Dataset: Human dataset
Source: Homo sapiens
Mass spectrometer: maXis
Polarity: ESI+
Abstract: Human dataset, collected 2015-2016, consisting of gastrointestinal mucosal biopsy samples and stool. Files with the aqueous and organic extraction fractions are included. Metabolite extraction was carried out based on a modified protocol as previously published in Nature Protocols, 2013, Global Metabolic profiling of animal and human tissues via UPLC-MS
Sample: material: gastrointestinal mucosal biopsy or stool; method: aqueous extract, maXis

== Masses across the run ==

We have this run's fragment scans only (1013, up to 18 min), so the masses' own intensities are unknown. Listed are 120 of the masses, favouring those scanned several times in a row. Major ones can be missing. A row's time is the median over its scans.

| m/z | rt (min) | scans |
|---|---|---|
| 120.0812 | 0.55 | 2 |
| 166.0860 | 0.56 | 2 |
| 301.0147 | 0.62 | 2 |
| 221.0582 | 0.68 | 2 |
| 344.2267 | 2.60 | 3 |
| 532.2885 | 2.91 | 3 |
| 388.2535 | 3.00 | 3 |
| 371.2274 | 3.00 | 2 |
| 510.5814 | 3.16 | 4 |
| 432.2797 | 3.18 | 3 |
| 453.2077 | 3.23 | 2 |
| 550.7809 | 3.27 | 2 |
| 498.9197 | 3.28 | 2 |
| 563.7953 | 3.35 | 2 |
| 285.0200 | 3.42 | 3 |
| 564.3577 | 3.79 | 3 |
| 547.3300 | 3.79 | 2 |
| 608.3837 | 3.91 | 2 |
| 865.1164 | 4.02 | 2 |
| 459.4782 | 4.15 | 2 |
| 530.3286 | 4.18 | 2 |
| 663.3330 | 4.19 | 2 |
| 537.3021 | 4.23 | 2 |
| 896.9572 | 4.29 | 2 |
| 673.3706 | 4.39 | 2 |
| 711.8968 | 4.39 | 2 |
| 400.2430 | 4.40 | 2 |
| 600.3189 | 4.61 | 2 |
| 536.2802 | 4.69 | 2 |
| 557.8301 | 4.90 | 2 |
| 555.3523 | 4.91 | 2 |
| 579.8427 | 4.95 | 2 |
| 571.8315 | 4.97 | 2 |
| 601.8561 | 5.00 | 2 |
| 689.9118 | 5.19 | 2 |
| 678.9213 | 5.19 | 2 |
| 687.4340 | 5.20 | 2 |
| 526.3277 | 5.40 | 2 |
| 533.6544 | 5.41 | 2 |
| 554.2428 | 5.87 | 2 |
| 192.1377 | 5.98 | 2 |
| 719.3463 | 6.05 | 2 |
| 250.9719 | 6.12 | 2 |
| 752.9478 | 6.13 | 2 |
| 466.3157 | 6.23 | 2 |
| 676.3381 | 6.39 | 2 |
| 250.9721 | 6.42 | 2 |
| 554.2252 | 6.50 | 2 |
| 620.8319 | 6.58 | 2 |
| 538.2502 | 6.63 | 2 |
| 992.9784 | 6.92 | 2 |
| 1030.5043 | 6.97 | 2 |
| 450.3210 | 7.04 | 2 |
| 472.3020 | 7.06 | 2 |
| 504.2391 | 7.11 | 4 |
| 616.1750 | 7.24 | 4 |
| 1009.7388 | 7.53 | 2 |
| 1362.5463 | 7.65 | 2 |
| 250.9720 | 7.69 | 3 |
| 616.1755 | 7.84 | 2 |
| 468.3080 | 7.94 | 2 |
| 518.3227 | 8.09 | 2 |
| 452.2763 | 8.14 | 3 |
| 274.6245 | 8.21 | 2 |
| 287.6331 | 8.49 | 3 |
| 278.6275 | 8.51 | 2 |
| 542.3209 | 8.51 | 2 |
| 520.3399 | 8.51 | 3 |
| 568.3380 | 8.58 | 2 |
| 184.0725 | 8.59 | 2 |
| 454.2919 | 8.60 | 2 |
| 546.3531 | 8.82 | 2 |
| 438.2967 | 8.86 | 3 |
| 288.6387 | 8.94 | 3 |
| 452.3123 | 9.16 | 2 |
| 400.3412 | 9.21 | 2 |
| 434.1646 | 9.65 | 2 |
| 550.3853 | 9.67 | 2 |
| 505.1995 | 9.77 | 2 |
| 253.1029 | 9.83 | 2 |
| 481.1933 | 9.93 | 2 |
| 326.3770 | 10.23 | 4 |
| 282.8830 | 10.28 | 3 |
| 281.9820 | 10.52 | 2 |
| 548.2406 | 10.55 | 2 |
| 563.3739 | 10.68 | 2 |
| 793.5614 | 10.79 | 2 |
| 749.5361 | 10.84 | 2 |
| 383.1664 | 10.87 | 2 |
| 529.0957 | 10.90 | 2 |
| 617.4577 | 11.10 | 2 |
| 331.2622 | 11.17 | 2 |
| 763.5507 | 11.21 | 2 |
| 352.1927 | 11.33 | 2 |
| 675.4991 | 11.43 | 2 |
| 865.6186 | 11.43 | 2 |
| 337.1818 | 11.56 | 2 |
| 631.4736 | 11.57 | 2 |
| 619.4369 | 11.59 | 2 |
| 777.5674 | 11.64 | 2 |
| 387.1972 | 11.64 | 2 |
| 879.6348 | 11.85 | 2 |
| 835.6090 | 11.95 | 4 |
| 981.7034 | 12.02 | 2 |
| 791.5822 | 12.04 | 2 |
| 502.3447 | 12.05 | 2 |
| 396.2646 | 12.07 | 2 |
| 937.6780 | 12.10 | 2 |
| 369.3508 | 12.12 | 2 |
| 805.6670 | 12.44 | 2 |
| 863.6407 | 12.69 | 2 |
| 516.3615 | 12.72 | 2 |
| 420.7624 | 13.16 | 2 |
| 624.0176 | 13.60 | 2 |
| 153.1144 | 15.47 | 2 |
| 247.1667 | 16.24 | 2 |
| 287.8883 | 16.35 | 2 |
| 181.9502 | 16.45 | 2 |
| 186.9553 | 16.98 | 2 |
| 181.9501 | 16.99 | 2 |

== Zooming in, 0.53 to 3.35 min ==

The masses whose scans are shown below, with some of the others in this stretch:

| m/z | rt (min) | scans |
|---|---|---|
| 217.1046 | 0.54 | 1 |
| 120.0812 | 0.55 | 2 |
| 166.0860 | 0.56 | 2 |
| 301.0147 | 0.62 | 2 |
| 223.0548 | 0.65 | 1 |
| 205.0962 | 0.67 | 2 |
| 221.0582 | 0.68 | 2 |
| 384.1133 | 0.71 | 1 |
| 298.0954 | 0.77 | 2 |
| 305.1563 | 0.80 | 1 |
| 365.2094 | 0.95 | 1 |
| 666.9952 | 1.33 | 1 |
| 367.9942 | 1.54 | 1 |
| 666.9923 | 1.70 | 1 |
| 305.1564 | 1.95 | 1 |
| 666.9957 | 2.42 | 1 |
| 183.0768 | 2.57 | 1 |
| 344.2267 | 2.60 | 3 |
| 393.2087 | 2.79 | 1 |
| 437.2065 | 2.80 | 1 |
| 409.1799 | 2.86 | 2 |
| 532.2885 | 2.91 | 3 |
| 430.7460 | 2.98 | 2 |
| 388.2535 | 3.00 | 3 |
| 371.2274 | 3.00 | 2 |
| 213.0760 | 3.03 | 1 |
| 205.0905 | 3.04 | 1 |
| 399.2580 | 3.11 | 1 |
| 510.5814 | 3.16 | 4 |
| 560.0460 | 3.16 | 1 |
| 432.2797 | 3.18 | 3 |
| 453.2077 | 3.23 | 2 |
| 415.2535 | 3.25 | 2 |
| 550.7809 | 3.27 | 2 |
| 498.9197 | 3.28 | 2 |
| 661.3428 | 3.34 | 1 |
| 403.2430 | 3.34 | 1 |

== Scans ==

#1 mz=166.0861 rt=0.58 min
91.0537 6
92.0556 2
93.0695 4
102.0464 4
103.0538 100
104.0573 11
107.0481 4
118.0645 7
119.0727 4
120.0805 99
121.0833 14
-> Tentatively Phenylalanine, NC(Cc1ccccc1)C(=O)O (C9H11NO2, [M+H]+). Estimated probability 0.67.
Structure candidates for C9H11NO2 [M+H]+, most likely first: Phenylalanine, NC(Cc1ccccc1)C(=O)O 67%; other 33%
Peak formulas, by exact mass: 91.0537 = C7H7+; 93.0695 = C7H9+; 103.0538 = C8H7+; 118.0645 = C8H8N+; 120.0805 = C8H10N+

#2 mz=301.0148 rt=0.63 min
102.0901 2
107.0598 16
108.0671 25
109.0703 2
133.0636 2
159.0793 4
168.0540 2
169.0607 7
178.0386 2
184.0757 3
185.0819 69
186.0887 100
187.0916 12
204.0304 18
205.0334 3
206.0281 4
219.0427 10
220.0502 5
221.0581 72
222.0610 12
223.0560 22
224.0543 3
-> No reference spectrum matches. Ranked ion formulas (unconfirmed): C10H10ClN4O3S+ 0.18. Neutral losses: SO3 to 221.0581.

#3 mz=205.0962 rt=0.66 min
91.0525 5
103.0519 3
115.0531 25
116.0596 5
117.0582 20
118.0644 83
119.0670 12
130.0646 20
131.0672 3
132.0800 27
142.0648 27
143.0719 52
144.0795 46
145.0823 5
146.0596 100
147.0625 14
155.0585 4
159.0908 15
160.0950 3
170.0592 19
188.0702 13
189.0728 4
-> Tryptophan, C11H12N2O2, [M+H]+, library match (level 2). SMILES NC(Cc1c[nH]c2ccccc12)C(=O)O Stereochemistry is not determined.
Peak formulas, by exact mass: 115.0531 = C9H7+; 117.0582 = C8H7N+•; 118.0644 = C8H8N+; 130.0646 = C9H8N+ indolylmethyl (quinolinium); 132.0800 = C9H10N+; 142.0648 = C10H8N+; 143.0719 = C10H9N+•; 144.0795 = C10H10N+; 146.0596 = C9H8NO+; 159.0908 = C10H11N2+ tryptophan immonium; 170.0592 = C11H8NO+; 188.0702 = C11H10NO2+

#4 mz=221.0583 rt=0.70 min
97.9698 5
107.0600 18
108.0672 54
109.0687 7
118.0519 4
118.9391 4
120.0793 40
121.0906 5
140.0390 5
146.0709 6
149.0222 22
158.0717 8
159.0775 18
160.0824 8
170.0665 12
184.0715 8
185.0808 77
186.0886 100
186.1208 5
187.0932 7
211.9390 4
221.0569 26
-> Tentative composition C10H10ClN4+. Estimated probability 0.74.
Peak formulas, by exact mass: 107.0600 = C6H7N2+; 108.0672 = C6H8N2+•; 120.0793 = C8H10N+; 146.0709 = C8H8N3+; 158.0717 = C9H8N3+; 159.0775 = C9H9N3+•; 185.0808 = C10H9N4+; 186.0886 = C10H10N4+•; 221.0569 = precursor

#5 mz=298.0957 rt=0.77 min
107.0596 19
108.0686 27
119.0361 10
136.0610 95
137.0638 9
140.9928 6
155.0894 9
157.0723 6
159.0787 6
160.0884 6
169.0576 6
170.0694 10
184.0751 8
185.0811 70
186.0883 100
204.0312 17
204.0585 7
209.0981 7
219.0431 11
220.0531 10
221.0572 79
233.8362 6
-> Tentative composition C11H16N5O3S+. A better scan would help confirm this. Estimated probability 0.70.
Peak formulas, by exact mass: 107.0596 = C6H7N2+; 108.0686 = C6H8N2+•; 136.0610 = C5H6N5+; 157.0723 = C5H9N4O2+; 185.0811 = C10H9N4+; 186.0883 = C10H10N4+•; 204.0312 = C5H8N4O3S+•; 204.0585 = C10H10N3S+; 219.0431 = C5H9N5O3S+•; 220.0531 = C10H10N3OS+

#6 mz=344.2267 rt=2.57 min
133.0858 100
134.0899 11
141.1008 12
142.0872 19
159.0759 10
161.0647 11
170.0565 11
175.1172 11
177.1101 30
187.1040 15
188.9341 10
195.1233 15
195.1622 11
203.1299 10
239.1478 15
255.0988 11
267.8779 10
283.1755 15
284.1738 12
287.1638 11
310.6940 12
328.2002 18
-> Tentatively heptaethylene glycol, OCCOCCOCCOCCOCCOCCOCCO (C14H30O8, [M+NH4]+).

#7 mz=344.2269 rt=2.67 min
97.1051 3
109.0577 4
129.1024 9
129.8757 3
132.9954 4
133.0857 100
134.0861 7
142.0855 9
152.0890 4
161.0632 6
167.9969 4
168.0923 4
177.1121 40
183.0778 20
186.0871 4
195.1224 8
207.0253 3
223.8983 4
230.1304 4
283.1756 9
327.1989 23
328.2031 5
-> Best structure, with high confidence: heptaethylene glycol, OCCOCCOCCOCCOCCOCCOCCO (C14H30O8, [M+NH4]+). Estimated probability 0.92. Likely class: Organooxygen compounds.
Structure candidates for C14H30O8 [M+NH4]+, most likely first: heptaethylene glycol, OCCOCCOCCOCCOCCOCCOCCO 92%; other 8%
Peak formulas, by exact mass: 133.0857 = C6H13O3+; 177.1121 = C8H17O4+; 195.1224 = C8H19O5+; 283.1756 = C12H27O7+; 327.1989 = C14H31O8+

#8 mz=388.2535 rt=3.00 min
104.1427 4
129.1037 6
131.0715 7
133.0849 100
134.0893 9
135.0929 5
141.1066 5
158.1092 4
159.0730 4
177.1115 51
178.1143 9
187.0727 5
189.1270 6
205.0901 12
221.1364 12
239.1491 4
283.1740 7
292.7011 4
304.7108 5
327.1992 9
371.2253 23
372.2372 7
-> [M+NH4]+ of C16H34O9, probably Octaethylene glycol, OCCOCCOCCOCCOCCOCCOCCOCCO. Estimated probability 0.86.
Structure candidates for C16H34O9 [M+NH4]+, most likely first: Octaethylene glycol, OCCOCCOCCOCCOCCOCCOCCOCCO 86%; other 14%
Peak formulas, by exact mass: 133.0849 = C6H13O3+; 177.1115 = C8H17O4+; 189.1270 = C13H17O+; 239.1491 = C10H23O6+; 283.1740 = C12H27O7+; 327.1992 = C14H31O8+; 371.2253 = C16H35O9+

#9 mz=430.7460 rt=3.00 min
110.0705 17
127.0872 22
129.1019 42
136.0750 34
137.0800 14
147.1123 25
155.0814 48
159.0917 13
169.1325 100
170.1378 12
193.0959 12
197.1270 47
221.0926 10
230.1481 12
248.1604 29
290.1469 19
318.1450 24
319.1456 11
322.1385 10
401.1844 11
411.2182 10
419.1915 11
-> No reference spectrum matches. Formula: undetermined. Fragments with one fitting formula: 127.0872 C6H11N2O+.

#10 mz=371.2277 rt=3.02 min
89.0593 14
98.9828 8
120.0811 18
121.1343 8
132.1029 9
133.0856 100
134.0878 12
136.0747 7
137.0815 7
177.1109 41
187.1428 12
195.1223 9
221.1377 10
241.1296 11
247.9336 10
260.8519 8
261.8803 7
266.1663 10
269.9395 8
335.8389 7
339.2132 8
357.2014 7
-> Comes out with scan 8, and together they fit one molecule, C16H34O9, as [M+NH4]+ there and [M+H]+ here. Without that clue: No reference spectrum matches. Formula: undetermined. Fragments with one fitting formula: 120.0811 C8H10N+, 89.0593 C4H9O2+. Commonly read as 120.0811 (phenylalanine immonium), though other structures fit.

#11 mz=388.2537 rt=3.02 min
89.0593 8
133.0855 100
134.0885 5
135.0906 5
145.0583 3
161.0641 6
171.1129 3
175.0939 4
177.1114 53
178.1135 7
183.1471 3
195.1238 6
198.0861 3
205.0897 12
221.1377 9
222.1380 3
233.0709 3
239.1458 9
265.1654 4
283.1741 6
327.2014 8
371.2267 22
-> [M+NH4]+ of C16H34O9, probably Octaethylene glycol, OCCOCCOCCOCCOCCOCCOCCOCCO. Estimated probability 0.87.
Structure candidates for C16H34O9 [M+NH4]+, most likely first: Octaethylene glycol, OCCOCCOCCOCCOCCOCCOCCOCCO 87%; other 13%
Peak formulas, by exact mass: 89.0593 = C4H9O2+; 133.0855 = C6H13O3+; 177.1114 = C8H17O4+; 283.1741 = C12H27O7+; 327.2014 = C14H31O8+; 371.2267 = C16H35O9+

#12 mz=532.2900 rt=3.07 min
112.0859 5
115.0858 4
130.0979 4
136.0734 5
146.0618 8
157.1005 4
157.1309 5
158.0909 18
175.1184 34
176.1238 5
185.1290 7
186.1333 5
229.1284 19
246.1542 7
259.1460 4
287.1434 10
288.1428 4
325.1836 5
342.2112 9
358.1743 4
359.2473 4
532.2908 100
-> Tentative composition C22H42N7O6S+. Estimated probability 0.66.
Peak formulas, by exact mass: 112.0859 = C5H10N3+; 115.0858 = C5H11N2O+; 130.0979 = C5H12N3O+; 157.1005 = C12H13+; 175.1184 = C6H15N4O2+; 185.1290 = C9H17N2O2+; 186.1333 = C7H16N5O+; 229.1284 = C9H17N4O3+; 246.1542 = C9H20N5O3+; 359.2473 = C17H35N4O2S+; 532.2908 = precursor

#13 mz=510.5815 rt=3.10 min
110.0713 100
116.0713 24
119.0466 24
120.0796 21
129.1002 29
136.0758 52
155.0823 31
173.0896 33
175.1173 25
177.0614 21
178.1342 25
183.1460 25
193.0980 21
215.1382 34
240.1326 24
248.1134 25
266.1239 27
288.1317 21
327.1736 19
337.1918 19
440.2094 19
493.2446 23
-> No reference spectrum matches. Formula: undetermined. Fragments with one fitting formula: 116.0713 C5H10NO2+.

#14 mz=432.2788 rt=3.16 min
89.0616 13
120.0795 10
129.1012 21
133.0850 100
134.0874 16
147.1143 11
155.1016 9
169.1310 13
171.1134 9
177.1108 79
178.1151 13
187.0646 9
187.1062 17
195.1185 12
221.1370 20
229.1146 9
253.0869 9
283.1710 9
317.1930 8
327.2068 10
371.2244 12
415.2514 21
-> Ion formula C18H42NO10+; adduct and structure open. Estimated probability 0.99.
Peak formulas, by exact mass: 120.0795 = C8H10N+; 133.0850 = C6H13O3+; 177.1108 = C8H17O4+; 221.1370 = C10H21O5+; 317.1930 = C16H29O6+; 371.2244 = C16H35O9+; 415.2514 = C18H39O10+

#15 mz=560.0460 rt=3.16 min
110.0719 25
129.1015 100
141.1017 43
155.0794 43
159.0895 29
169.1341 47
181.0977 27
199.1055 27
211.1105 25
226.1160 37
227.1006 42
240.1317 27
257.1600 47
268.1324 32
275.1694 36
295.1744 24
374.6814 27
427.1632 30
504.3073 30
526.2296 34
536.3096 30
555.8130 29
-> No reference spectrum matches. Formula: undetermined. Fragments with one fitting formula: 169.1341 C9H17N2O+.

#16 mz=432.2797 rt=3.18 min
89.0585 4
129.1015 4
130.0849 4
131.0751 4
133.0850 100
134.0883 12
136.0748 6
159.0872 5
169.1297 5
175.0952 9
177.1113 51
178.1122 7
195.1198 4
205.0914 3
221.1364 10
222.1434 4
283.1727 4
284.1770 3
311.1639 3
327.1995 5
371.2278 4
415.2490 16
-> [M+NH4]+ of C18H38O10, probably Nonaethylene glycol, OCCOCCOCCOCCOCCOCCOCCOCCOCCO. Estimated probability 0.75. Likely class: Organooxygen compounds.
Structure candidates for C18H38O10 [M+NH4]+, most likely first: Nonaethylene glycol, OCCOCCOCCOCCOCCOCCOCCOCCOCCO 75%; other 25%
Peak formulas, by exact mass: 133.0850 = C6H13O3+; 175.0952 = C8H15O4+; 177.1113 = C8H17O4+; 221.1364 = C10H21O5+; 327.1995 = C14H31O8+; 371.2278 = C16H35O9+

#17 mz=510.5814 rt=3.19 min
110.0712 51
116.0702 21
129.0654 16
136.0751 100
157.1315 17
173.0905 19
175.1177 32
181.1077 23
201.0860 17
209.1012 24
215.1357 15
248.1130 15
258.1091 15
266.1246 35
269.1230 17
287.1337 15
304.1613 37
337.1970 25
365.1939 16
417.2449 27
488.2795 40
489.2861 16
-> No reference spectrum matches. Formula: undetermined. Fragments with one fitting formula: 116.0702 C5H10NO2+.

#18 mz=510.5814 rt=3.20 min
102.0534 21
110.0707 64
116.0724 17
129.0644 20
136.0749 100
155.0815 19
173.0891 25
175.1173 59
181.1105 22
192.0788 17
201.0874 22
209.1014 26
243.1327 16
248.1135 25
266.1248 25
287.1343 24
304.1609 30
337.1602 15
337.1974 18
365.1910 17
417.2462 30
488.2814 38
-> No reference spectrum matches. Formula: undetermined.

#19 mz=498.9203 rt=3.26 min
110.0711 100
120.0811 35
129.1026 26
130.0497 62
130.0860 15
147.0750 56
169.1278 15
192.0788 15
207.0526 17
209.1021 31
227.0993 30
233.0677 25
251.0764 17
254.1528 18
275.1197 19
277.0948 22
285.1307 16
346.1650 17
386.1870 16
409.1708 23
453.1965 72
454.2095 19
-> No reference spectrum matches. Formula: undetermined. Fragments with one fitting formula: 147.0750 C5H11N2O3+, 130.0497 C5H8NO3+, 129.1026 C6H13N2O+, 120.0811 C8H10N+. Commonly read as 120.0811 (phenylalanine immonium), though other structures fit.

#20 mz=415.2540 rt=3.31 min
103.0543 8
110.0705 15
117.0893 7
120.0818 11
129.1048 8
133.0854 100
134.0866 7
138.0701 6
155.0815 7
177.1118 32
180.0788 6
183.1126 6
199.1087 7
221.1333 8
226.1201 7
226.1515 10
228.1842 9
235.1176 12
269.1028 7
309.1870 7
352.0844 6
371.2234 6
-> Elutes with scan 16, and together they fit one molecule, C18H38O10, as [M+NH4]+ there and [M+H]+ here. Without that clue: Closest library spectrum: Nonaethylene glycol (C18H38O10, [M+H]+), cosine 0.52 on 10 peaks; too weak to name it. Formula: undetermined. Fragments with one fitting formula: 103.0543 C8H7+.

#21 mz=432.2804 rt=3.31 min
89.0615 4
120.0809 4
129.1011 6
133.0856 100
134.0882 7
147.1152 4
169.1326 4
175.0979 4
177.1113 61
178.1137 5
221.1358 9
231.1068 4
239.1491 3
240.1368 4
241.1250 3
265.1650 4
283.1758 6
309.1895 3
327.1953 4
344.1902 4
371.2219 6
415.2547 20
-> [M+NH4]+ of C18H38O10, probably Nonaethylene glycol, OCCOCCOCCOCCOCCOCCOCCOCCOCCO. Estimated probability 0.75.
Structure candidates for C18H38O10 [M+NH4]+, most likely first: Nonaethylene glycol, OCCOCCOCCOCCOCCOCCOCCOCCOCCO 75%; other 25%
Peak formulas, by exact mass: 133.0856 = C6H13O3+; 147.1152 = C11H15+; 177.1113 = C8H17O4+; 283.1758 = C12H27O7+; 415.2547 = C18H39O10+

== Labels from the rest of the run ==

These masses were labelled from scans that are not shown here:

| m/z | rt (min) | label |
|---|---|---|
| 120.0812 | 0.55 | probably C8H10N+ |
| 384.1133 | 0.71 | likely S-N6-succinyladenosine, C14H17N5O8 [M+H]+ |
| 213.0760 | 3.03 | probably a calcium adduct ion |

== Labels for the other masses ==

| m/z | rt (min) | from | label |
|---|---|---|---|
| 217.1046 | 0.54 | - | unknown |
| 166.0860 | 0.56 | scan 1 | tentatively Phenylalanine, C9H11NO2 [M+H]+ |
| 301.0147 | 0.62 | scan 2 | unknown |
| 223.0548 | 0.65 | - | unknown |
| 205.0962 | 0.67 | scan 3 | putatively Tryptophan, C11H12N2O2 [M+H]+ |
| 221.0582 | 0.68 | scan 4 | tentatively C10H10ClN4+ |
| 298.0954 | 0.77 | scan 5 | tentatively C11H16N5O3S+ |
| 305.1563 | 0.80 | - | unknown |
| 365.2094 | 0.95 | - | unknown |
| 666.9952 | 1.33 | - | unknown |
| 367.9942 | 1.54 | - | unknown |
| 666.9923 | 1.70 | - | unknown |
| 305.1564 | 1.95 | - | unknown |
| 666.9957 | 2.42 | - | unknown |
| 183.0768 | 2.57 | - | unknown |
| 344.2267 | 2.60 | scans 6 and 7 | heptaethylene glycol, C14H30O8 [M+NH4]+, usually a lab contaminant |
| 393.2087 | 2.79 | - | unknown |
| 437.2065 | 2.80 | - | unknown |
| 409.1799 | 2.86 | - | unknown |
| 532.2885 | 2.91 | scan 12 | tentatively C22H42N7O6S+ |
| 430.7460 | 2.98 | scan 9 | unknown |
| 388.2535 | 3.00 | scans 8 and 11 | likely Octaethylene glycol, C16H34O9 [M+NH4]+, usually a lab contaminant |
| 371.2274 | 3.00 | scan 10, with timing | probably [M+H]+ of the molecule that gives 388.2535 (likely Octaethylene glycol), usually a lab contaminant |
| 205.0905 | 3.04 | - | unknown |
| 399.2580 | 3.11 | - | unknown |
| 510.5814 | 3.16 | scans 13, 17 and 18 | unknown |
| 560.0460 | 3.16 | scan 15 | unknown |
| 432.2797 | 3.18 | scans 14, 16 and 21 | likely Nonaethylene glycol, C18H38O10 [M+NH4]+, usually a lab contaminant |
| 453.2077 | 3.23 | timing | probably [M+K]+ of the molecule that gives 432.2797 (likely Nonaethylene glycol), usually a lab contaminant |
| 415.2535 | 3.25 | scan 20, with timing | probably [M+H]+ of the molecule that gives 432.2797 (likely Nonaethylene glycol), usually a lab contaminant |
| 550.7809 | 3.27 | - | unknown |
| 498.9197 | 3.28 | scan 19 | unknown |
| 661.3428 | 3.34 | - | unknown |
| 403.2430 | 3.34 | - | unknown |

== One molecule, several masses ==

- At 3.00 min, 2 masses probably come from one molecule, likely Octaethylene glycol (C16H34O9), usually a lab contaminant: 388.2535 [M+NH4]+ and 371.2274 [M+H]+.
- At 3.18 min, 3 masses probably come from one molecule, likely Nonaethylene glycol (C18H38O10), usually a lab contaminant: 432.2797 [M+NH4]+, 415.2535 [M+H]+ and 453.2077 [M+K]+.